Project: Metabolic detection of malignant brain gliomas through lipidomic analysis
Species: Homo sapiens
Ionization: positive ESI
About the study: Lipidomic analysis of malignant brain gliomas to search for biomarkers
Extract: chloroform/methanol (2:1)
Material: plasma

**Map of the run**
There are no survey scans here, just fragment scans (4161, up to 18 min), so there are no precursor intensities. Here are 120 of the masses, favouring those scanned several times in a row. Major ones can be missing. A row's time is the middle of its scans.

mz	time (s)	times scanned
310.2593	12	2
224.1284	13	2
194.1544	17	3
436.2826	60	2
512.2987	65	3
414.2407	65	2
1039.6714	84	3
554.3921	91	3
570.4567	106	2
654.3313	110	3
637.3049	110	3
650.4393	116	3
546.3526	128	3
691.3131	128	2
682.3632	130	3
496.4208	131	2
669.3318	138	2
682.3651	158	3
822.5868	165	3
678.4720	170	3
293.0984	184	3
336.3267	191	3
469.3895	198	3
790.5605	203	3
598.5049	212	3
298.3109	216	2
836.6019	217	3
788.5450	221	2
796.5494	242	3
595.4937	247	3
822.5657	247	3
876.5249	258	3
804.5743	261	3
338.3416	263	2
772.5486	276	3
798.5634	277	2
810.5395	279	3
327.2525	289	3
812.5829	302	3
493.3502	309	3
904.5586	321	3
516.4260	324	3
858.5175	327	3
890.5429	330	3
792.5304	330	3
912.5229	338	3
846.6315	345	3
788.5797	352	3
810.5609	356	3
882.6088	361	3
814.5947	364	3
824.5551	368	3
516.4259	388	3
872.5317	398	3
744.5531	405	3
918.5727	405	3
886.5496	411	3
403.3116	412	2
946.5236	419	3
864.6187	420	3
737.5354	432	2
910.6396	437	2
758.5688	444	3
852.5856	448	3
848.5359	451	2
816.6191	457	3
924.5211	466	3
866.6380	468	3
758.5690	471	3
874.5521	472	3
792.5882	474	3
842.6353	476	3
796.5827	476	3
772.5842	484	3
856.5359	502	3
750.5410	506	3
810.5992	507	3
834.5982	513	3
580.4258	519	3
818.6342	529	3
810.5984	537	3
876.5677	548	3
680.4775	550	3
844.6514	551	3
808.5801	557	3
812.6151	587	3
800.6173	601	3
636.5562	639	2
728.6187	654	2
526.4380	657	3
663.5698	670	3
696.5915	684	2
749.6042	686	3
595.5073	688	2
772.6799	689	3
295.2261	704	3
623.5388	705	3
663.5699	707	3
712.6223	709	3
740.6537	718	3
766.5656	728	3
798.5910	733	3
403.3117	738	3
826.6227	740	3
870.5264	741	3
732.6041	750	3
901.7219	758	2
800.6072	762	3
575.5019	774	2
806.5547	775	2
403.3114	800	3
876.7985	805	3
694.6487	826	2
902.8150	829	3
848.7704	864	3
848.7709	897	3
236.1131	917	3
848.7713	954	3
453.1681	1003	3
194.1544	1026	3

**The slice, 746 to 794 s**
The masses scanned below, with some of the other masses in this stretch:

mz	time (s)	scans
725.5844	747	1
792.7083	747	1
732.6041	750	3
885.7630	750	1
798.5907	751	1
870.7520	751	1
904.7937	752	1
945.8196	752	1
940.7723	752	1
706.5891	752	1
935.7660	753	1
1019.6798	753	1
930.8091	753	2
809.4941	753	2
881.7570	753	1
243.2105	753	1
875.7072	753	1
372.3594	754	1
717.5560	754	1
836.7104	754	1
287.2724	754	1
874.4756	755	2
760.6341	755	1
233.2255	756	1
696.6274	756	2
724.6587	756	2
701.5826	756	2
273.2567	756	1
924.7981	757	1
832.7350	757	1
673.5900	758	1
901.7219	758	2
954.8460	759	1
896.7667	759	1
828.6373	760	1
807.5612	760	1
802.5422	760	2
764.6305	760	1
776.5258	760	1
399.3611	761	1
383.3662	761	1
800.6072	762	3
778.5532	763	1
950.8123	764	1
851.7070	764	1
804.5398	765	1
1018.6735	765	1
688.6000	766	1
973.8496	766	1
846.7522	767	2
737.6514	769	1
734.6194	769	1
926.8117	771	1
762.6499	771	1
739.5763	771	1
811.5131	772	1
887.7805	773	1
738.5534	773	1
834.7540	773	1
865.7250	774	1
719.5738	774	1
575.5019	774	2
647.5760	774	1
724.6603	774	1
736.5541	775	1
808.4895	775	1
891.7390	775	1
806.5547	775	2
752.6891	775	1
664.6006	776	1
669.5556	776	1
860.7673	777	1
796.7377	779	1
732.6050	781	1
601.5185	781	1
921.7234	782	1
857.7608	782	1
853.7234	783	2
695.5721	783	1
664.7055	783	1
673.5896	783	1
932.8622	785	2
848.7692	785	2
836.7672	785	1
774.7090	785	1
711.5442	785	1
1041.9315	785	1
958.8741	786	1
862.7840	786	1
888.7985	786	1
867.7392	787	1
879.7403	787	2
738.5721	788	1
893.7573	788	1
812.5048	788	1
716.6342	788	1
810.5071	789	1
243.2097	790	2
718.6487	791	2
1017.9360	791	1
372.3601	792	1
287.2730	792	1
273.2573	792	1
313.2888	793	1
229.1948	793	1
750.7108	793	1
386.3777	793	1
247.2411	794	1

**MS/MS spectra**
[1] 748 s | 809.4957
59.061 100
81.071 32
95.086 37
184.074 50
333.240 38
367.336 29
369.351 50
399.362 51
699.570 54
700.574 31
Fragments with one fitting formula: 95.086 C7H11+, 81.071 C6H9+, 59.061 C2H7N2+. Formula: undetermined. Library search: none.

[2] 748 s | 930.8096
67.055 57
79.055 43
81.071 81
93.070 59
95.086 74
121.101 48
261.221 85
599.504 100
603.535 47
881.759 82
Tentative composition C58H108NO7+.
Assigned peaks:
- 67.055 C5H7+
- 79.055 C6H7+
- 81.071 C6H9+
- 93.070 C7H9+
- 95.086 C7H11+
- 121.101 C9H13+
- 261.221 C18H29O+
- 599.504 C39H67O4+
- 603.535 C39H71O4+
- 881.759 C57H101O6+

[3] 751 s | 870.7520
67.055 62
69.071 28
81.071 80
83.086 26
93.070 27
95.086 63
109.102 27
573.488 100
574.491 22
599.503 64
[M+NH4]+ of TG 52:5, C55H96O6 (rule-based lipid annotation).
Assigned peaks:
- 67.055 C5H7+
- 69.071 C5H9+
- 81.071 C6H9+
- 83.086 C6H11+
- 93.070 C7H9+
- 95.086 C7H11+
- 109.102 C8H13+
- 573.488 C37H65O4+
- 599.503 C39H67O4+

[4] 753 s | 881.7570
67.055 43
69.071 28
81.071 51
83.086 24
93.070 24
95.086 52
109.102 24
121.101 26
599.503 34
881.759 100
Fragments with one fitting formula: 121.101 C9H13+, 109.102 C8H13+, 95.086 C7H11+, 93.070 C7H9+, 83.086 C6H11+, 81.071 C6H9+, 69.071 C5H9+, 67.055 C5H7+. Formula: undetermined. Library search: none.

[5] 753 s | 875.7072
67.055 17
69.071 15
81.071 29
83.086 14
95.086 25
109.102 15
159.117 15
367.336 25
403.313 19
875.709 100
Appears at about the same time as scan 3, and the two masses fit one molecule, C55H96O6, as [M+NH4]+ there and [M+Na]+ here. So this ion is probably C55H96NaO6+.
Assigned peaks:
- 67.055 C5H7+
- 69.071 C5H9+
- 81.071 C6H9+
- 83.086 C6H11+
- 95.086 C7H11+
- 109.102 C8H13+
- 159.117 C12H15+
- 875.709 C55H96NaO6+ (precursor)

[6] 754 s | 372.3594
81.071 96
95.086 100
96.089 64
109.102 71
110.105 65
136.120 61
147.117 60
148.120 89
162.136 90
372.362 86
Fragments with one fitting formula: 147.117 C11H15+, 109.102 C8H13+, 95.086 C7H11+, 81.071 C6H9+. Formula: undetermined. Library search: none.

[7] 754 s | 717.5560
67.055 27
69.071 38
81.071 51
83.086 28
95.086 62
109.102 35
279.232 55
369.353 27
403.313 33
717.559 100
Fragments with one fitting formula: 109.102 C8H13+, 95.086 C7H11+, 83.086 C6H11+, 81.071 C6H9+, 69.071 C5H9+, 67.055 C5H7+. Tentative formulas, best first: C44H78O5P+ 0.14. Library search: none.

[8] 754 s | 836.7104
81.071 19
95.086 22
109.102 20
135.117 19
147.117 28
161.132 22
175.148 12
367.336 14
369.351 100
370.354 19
Fragments with one fitting formula: 135.117 C10H15+, 109.102 C8H13+, 95.086 C7H11+, 81.071 C6H9+. Formula: undetermined. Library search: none.

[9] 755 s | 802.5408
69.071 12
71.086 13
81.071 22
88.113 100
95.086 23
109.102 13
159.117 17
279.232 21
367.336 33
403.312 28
Fragments with one fitting formula: 109.102 C8H13+, 95.086 C7H11+, 88.113 C5H14N+, 81.071 C6H9+, 71.086 C5H11+, 69.071 C5H9+. Formula: undetermined. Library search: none.

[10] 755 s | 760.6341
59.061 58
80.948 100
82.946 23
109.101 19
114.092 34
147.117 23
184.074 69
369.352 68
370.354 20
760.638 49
Fragments with one fitting formula: 109.101 C8H13+, 59.061 C2H7N2+. Formula: undetermined. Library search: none.

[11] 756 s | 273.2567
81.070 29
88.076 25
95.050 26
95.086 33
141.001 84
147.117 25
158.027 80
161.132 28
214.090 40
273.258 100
Fragments with one fitting formula: 147.117 C11H15+, 95.086 C7H11+, 81.070 C6H9+. Formula: undetermined. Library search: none.

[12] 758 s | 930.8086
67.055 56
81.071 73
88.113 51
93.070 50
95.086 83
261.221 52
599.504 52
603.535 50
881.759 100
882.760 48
Tentative composition C58H108NO7+.
Assigned peaks:
- 67.055 C5H7+
- 81.071 C6H9+
- 93.070 C7H9+
- 95.086 C7H11+
- 261.221 C18H29O+
- 599.504 C39H67O4+
- 603.535 C39H71O4+
- 881.759 C57H101O6+

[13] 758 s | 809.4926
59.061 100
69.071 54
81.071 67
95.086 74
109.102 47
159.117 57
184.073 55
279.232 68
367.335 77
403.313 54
Fragments with one fitting formula: 159.117 C12H15+, 109.102 C8H13+, 95.086 C7H11+, 81.071 C6H9+, 69.071 C5H9+, 59.061 C2H7N2+. Formula: undetermined. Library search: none.

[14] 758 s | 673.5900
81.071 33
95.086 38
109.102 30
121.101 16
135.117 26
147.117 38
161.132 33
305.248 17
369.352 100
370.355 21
Probably CE 20:4, C47H76O2, as [M+H]+.
Assigned peaks:
- 81.071 C6H9+
- 95.086 C7H11+
- 109.102 C8H13+
- 121.101 C9H13+
- 135.117 C10H15+
- 147.117 C11H15+
- 161.132 C12H17+
- 305.248 C20H33O2+
- 369.352 C27H45+

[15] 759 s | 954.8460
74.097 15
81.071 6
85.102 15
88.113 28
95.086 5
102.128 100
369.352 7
Tentative composition C61H112NO6+.
Assigned peaks:
- 81.071 C6H9+
- 85.102 C6H13+
- 95.086 C7H11+
- 369.352 C27H45+

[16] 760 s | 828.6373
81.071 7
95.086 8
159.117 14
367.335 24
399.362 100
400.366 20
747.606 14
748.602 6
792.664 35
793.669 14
Precursor loses HCl to 792.664. Fragments with one fitting formula: 95.086 C7H11+, 81.071 C6H9+. Formula: undetermined. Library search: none.

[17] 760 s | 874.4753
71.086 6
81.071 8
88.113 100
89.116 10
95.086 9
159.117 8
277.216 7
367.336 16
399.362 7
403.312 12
Fragments with one fitting formula: 95.086 C7H11+, 88.113 C5H14N+, 81.071 C6H9+, 71.086 C5H11+. Formula: undetermined. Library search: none.

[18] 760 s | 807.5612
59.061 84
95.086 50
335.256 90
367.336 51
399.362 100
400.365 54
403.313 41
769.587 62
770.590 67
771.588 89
Precursor loses HCl to 771.588. Fragments with one fitting formula: 95.086 C7H11+, 59.061 C2H7N2+. Formula: undetermined. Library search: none.

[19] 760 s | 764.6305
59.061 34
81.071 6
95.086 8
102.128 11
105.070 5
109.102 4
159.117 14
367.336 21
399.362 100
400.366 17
Fragments with one fitting formula: 105.070 C8H9+, 102.128 C6H16N+, 95.086 C7H11+, 81.071 C6H9+, 59.061 C2H7N2+. Formula: undetermined. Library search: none.

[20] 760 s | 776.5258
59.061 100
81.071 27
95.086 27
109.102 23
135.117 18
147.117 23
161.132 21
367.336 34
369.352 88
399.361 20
Fragments with one fitting formula: 147.117 C11H15+, 135.117 C10H15+, 109.102 C8H13+, 95.086 C7H11+, 81.071 C6H9+, 59.061 C2H7N2+. Formula: undetermined. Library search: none.

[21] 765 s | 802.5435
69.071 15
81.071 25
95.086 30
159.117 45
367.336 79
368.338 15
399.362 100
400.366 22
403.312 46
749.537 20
Fragments with one fitting formula: 95.086 C7H11+, 81.071 C6H9+, 69.071 C5H9+. Formula: undetermined. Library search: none.

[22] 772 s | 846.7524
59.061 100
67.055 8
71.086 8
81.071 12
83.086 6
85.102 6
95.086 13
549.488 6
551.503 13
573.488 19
Ion formula C53H100NO6+; adduct and structure open. Some main peaks are unassigned, so the spectrum may be mixed.

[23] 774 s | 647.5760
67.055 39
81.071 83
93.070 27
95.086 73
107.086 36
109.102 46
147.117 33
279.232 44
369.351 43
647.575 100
Tentatively the lipid CE 18:3 (C45H74O2, [M+H]+).
Assigned peaks:
- 67.055 C5H7+
- 81.071 C6H9+
- 93.070 C7H9+
- 95.086 C7H11+
- 107.086 C8H11+
- 109.102 C8H13+
- 147.117 C11H15+
- 279.232 C18H31O2+
- 369.351 C27H45+
- 647.575 C45H75O2+ (precursor)

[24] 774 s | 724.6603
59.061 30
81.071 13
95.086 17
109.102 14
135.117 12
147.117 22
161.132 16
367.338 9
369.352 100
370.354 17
Tentatively the lipid CE 21:2;O (C48H82O3, [M+NH4]+).
Assigned peaks:
- 81.071 C6H9+
- 95.086 C7H11+
- 109.102 C8H13+
- 135.117 C10H15+
- 147.117 C11H15+
- 161.132 C12H17+
- 367.338 C27H43+
- 369.352 C27H45+

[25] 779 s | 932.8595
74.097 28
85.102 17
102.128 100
Tentative composition C59H114NO6+.
Assigned peaks:
- 85.102 C6H13+

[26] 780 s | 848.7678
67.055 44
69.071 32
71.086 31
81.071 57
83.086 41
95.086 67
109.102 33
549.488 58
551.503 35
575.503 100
[M+NH4]+ of TG 50:2, C53H98O6 (rule-based lipid annotation).
Assigned peaks:
- 67.055 C5H7+
- 69.071 C5H9+
- 71.086 C5H11+
- 81.071 C6H9+
- 83.086 C6H11+
- 95.086 C7H11+
- 109.102 C8H13+
- 549.488 C35H65O4+
- 551.503 C35H67O4+
- 575.503 C37H67O4+

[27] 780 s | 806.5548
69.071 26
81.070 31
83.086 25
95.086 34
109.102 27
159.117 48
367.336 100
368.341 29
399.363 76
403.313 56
Fragments with one fitting formula: 159.117 C12H15+, 109.102 C8H13+, 95.086 C7H11+, 83.086 C6H11+, 81.070 C6H9+, 69.071 C5H9+. Formula: undetermined. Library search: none.

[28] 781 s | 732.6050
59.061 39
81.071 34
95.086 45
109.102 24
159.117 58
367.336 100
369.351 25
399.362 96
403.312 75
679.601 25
Fragments with one fitting formula: 109.102 C8H13+, 95.086 C7H11+, 81.071 C6H9+, 59.061 C2H7N2+. Formula: undetermined. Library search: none.

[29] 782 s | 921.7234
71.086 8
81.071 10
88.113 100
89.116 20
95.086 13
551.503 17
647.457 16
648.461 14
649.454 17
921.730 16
Fragments with one fitting formula: 95.086 C7H11+, 88.113 C5H14N+, 81.071 C6H9+, 71.086 C5H11+. Formula: undetermined. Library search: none.

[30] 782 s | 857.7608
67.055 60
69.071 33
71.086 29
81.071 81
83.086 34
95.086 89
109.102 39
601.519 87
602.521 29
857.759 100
Likely formula C55H100O6 ([M+H]+, ion C55H101O6+).
Assigned peaks:
- 67.055 C5H7+
- 69.071 C5H9+
- 71.086 C5H11+
- 81.071 C6H9+
- 83.086 C6H11+
- 95.086 C7H11+
- 109.102 C8H13+
- 601.519 C39H69O4+
- 857.759 C55H101O6+ (precursor)

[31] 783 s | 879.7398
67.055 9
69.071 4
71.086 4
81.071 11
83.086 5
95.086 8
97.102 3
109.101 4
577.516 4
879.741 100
Likely formula C55H100O6 ([M+Na]+, ion C55H100NaO6+). Class: Glycerolipids.
Assigned peaks:
- 67.055 C5H7+
- 69.071 C5H9+
- 71.086 C5H11+
- 81.071 C6H9+
- 83.086 C6H11+
- 95.086 C7H11+
- 97.102 C7H13+
- 109.101 C8H13+
- 577.516 C35H70NaO4+
- 879.741 C55H100NaO6+ (precursor)

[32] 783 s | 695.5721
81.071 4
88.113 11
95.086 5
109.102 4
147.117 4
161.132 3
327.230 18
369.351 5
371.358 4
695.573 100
Tentatively the lipid CE 20:4 (C47H76O2, [M+Na]+).
Assigned peaks:
- 81.071 C6H9+
- 95.086 C7H11+
- 109.102 C8H13+
- 147.117 C11H15+
- 161.132 C12H17+
- 327.230 C20H32NaO2+
- 695.573 C47H76NaO2+ (precursor)

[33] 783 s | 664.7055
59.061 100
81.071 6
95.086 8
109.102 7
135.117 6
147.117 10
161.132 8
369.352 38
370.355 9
Fragments with one fitting formula: 147.117 C11H15+, 135.117 C10H15+, 109.102 C8H13+, 95.086 C7H11+, 81.071 C6H9+, 59.061 C2H7N2+. Formula: undetermined. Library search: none.

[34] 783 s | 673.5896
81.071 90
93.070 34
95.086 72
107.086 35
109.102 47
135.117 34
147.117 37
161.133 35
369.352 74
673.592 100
Comes out with scan 32, and together they fit one molecule, C47H76O2, as [M+Na]+ there and [M+H]+ here. Probably CE 20:4, C47H76O2, as [M+H]+.
Assigned peaks:
- 81.071 C6H9+
- 93.070 C7H9+
- 95.086 C7H11+
- 107.086 C8H11+
- 109.102 C8H13+
- 135.117 C10H15+
- 147.117 C11H15+
- 161.133 C12H17+
- 369.352 C27H45+
- 673.592 C47H77O2+ (precursor)

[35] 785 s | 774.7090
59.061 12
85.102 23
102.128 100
Fragments with one fitting formula: 102.128 C6H16N+, 85.102 C6H13+, 59.061 C2H7N2+. Formula: undetermined. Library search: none.

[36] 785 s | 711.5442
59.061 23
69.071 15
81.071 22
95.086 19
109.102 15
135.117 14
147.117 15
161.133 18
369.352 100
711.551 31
Comes out with scan 34, and together they fit one molecule, C47H76O2, as [M+H]+ there and [M+K]+ here. Tentatively the lipid CE 20:4 (C47H76O2, [M+K]+). Another ion of the same compound would help confirm this.
Assigned peaks:
- 69.071 C5H9+
- 81.071 C6H9+
- 95.086 C7H11+
- 109.102 C8H13+
- 135.117 C10H15+
- 147.117 C11H15+
- 161.133 C12H17+
- 369.352 C27H45+
- 711.551 C47H76KO2+ (precursor)

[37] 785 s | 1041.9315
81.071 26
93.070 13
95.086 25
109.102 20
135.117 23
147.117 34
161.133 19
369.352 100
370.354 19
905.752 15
Fragments with one fitting formula: 135.117 C10H15+, 109.102 C8H13+, 95.086 C7H11+, 93.070 C7H9+, 81.071 C6H9+. Formula: undetermined. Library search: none.

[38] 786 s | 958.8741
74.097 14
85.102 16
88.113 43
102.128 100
Fragments with one fitting formula: 102.128 C6H16N+, 88.113 C5H14N+, 85.102 C6H13+, 74.097 C4H12N+. Formula: undetermined. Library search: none.

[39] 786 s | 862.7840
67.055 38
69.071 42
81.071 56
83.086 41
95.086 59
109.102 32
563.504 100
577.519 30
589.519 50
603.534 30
[M+NH4]+ of TG 51:2, C54H100O6 (rule-based lipid annotation).
Assigned peaks:
- 67.055 C5H7+
- 69.071 C5H9+
- 81.071 C6H9+
- 83.086 C6H11+
- 95.086 C7H11+
- 109.102 C8H13+
- 563.504 C36H67O4+
- 577.519 C37H69O4+
- 589.519 C38H69O4+
- 603.534 C39H71O4+

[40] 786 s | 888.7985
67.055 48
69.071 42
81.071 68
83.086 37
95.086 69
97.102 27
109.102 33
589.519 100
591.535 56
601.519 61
triacylglycerol; TG 53:3; C56H102O6; [M+NH4]+.
Assigned peaks:
- 67.055 C5H7+
- 69.071 C5H9+
- 81.071 C6H9+
- 83.086 C6H11+
- 95.086 C7H11+
- 97.102 C7H13+
- 109.102 C8H13+
- 589.519 C38H69O4+
- 591.535 C38H71O4+
- 601.519 C39H69O4+

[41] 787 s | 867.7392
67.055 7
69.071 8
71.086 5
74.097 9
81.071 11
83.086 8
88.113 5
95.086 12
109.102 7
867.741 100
Elutes with scan 39, and the two masses fit one molecule, C54H100O6, as [M+NH4]+ there and [M+Na]+ here. The ion is then C54H100NaO6+.
Assigned peaks:
- 67.055 C5H7+
- 69.071 C5H9+
- 71.086 C5H11+
- 81.071 C6H9+
- 83.086 C6H11+
- 95.086 C7H11+
- 109.102 C8H13+
- 867.741 C54H100NaO6+ (precursor)

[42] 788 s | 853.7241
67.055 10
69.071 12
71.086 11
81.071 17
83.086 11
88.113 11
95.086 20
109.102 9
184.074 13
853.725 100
Elutes with scan 26, and together they fit one molecule, C53H98O6, as [M+NH4]+ there and [M+Na]+ here. Without that clue: Fragments with one fitting formula: 109.102 C8H13+, 95.086 C7H11+, 88.113 C5H14N+, 83.086 C6H11+, 81.071 C6H9+, 71.086 C5H11+, 69.071 C5H9+, 67.055 C5H7+. Formula: undetermined. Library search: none.

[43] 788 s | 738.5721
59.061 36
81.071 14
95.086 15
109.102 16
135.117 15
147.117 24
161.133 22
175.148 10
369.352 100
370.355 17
Fragments with one fitting formula: 135.117 C10H15+, 109.102 C8H13+, 95.086 C7H11+, 81.071 C6H9+, 59.061 C2H7N2+. Formula: undetermined. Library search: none.

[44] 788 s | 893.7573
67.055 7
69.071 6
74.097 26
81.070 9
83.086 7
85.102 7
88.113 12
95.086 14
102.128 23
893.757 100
Comes out with scan 40, and the two masses fit one molecule, C56H102O6, as [M+NH4]+ there and [M+Na]+ here. The ion is then C56H102NaO6+.
Assigned peaks:
- 67.055 C5H7+
- 69.071 C5H9+
- 81.070 C6H9+
- 83.086 C6H11+
- 85.102 C6H13+
- 95.086 C7H11+
- 893.757 C56H102NaO6+ (precursor)

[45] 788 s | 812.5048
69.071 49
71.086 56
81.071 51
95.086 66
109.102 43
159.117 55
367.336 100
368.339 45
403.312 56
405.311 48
Fragments with one fitting formula: 109.102 C8H13+, 95.086 C7H11+, 81.071 C6H9+, 71.086 C5H11+, 69.071 C5H9+. Formula: undetermined. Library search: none.

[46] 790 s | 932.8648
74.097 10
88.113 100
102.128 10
Tentative composition C59H114NO6+.

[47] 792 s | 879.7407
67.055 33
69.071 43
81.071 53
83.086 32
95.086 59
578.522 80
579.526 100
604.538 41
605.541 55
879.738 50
Tentative composition C55H100NaO6+. Class: Glycerolipids. A better scan would help confirm this.
Assigned peaks:
- 67.055 C5H7+
- 69.071 C5H9+
- 81.071 C6H9+
- 83.086 C6H11+
- 95.086 C7H11+
- 879.738 C55H100NaO6+ (precursor)

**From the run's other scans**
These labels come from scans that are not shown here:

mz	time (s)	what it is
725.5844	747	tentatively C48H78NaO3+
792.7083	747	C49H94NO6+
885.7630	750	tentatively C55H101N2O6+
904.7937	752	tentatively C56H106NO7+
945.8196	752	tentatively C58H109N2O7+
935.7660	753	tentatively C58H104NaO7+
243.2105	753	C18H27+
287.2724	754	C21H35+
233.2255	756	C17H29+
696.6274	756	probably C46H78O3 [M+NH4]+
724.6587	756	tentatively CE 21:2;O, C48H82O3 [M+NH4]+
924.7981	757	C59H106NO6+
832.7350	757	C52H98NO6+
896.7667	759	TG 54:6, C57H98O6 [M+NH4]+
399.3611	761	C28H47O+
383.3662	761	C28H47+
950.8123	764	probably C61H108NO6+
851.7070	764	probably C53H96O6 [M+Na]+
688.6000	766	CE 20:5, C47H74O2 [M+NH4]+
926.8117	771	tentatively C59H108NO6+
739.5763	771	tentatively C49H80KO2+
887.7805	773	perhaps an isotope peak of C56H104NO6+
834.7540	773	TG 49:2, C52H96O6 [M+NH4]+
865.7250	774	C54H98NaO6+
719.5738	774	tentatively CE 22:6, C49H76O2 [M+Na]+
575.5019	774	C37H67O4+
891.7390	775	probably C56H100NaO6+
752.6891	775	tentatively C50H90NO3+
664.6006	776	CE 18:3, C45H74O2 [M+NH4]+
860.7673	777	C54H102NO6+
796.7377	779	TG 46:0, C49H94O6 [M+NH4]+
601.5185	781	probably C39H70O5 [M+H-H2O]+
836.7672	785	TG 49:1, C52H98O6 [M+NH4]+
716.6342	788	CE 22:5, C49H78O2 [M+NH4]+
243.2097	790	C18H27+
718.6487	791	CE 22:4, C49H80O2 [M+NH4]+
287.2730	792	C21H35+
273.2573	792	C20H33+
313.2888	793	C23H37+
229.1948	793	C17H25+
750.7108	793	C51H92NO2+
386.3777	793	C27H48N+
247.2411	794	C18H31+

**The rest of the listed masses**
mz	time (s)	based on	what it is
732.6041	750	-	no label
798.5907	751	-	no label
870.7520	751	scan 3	TG 52:5, C55H96O6 [M+NH4]+
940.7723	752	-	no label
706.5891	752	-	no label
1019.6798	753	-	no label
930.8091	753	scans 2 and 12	tentatively C58H108NO7+
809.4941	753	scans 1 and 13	no label
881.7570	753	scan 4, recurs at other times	no label (perhaps background, or a peak's tail)
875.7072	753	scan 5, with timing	probably [M+Na]+ of the molecule that gives 870.7520 (TG 52:5)
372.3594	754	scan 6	no label
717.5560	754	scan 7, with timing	probably [M+2Na-H]+ of the molecule that gives 673.5900 (likely CE 20:4)
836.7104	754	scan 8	no label
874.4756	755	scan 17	no label
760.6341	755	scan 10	no label
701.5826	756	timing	probably [M+Na]+ of the molecule that gives 696.6274 (C46H78O3)
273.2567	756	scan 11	no label
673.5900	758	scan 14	likely CE 20:4, C47H76O2 [M+H]+
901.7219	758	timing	probably [M+Na]+ of the molecule that gives 896.7667 (TG 54:6)
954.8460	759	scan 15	tentatively C61H112NO6+
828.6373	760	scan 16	no label
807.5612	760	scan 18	no label
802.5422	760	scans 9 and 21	no label
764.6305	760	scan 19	no label
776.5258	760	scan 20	no label
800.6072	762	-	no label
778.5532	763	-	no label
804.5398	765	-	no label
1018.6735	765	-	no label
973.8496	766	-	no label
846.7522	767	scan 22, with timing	probably [M+NH4]+ of the molecule that gives 851.7070 (C53H96O6)
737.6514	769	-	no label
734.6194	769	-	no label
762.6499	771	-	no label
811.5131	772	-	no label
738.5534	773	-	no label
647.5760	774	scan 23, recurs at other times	tentatively CE 18:3, C45H74O2 [M+H]+ (perhaps background, or a peak's tail)
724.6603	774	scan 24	tentatively CE 21:2;O, C48H82O3 [M+NH4]+
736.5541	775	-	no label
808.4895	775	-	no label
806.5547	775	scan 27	no label
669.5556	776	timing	probably [M+Na]+ of the molecule that gives 664.6006 (CE 18:3)
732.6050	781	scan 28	no label
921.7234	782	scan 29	no label
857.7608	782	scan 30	probably C55H100O6 [M+H]+
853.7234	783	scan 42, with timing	probably [M+Na]+ of the molecule that gives 848.7692 (TG 50:2)
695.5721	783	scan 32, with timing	probably [M+Na]+ of the molecule that gives 673.5896 (likely CE 20:4)
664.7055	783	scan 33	no label
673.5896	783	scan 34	likely CE 20:4, C47H76O2 [M+H]+
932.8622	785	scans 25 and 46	tentatively C59H114NO6+
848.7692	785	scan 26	TG 50:2, C53H98O6 [M+NH4]+
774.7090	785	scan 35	no label
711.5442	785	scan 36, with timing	probably [M+K]+ of the molecule that gives 673.5896 (likely CE 20:4)
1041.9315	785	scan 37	no label
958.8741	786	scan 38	no label
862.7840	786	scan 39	TG 51:2, C54H100O6 [M+NH4]+
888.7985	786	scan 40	TG 53:3, C56H102O6 [M+NH4]+
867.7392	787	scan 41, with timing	probably [M+Na]+ of the molecule that gives 862.7840 (TG 51:2)
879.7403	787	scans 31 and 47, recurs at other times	probably C55H100O6 [M+Na]+ (perhaps background, or a peak's tail)
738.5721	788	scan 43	no label
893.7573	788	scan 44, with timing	probably [M+Na]+ of the molecule that gives 888.7985 (TG 53:3)
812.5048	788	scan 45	no label
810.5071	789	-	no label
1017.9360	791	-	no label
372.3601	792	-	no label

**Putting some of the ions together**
- At 751 s, 2 masses probably come from one molecule, TG 52:5 (C55H96O6): 870.7520 [M+NH4]+ and 875.7072 [M+Na]+.
- At 756 s, 2 masses probably come from one molecule, C46H78O3: 696.6274 [M+NH4]+ and 701.5826 [M+Na]+.
- At 758 s, 2 masses probably come from one molecule, likely CE 20:4 (C47H76O2): 673.5900 [M+H]+ and 717.5560 [M+2Na-H]+.
- At 759 s, 2 masses probably come from one molecule, TG 54:6 (C57H98O6): 896.7667 [M+NH4]+ and 901.7219 [M+Na]+.
- At 764 s, 2 masses probably come from one molecule, C53H96O6: 851.7070 [M+Na]+ and 846.7522 [M+NH4]+.
- At 776 s, 2 masses probably come from one molecule, CE 18:3 (C45H74O2): 664.6006 [M+NH4]+ and 669.5556 [M+Na]+.
- At 783 s, 3 masses probably come from one molecule, likely CE 20:4 (C47H76O2): 673.5896 [M+H]+, 695.5721 [M+Na]+ and 711.5442 [M+K]+.
- At 785 s, 2 masses probably come from one molecule, TG 50:2 (C53H98O6): 848.7692 [M+NH4]+ and 853.7234 [M+Na]+.
- At 786 s, 2 masses probably come from one molecule, TG 51:2 (C54H100O6): 862.7840 [M+NH4]+ and 867.7392 [M+Na]+.
- At 786 s, 2 masses probably come from one molecule, TG 53:3 (C56H102O6): 888.7985 [M+NH4]+ and 893.7573 [M+Na]+.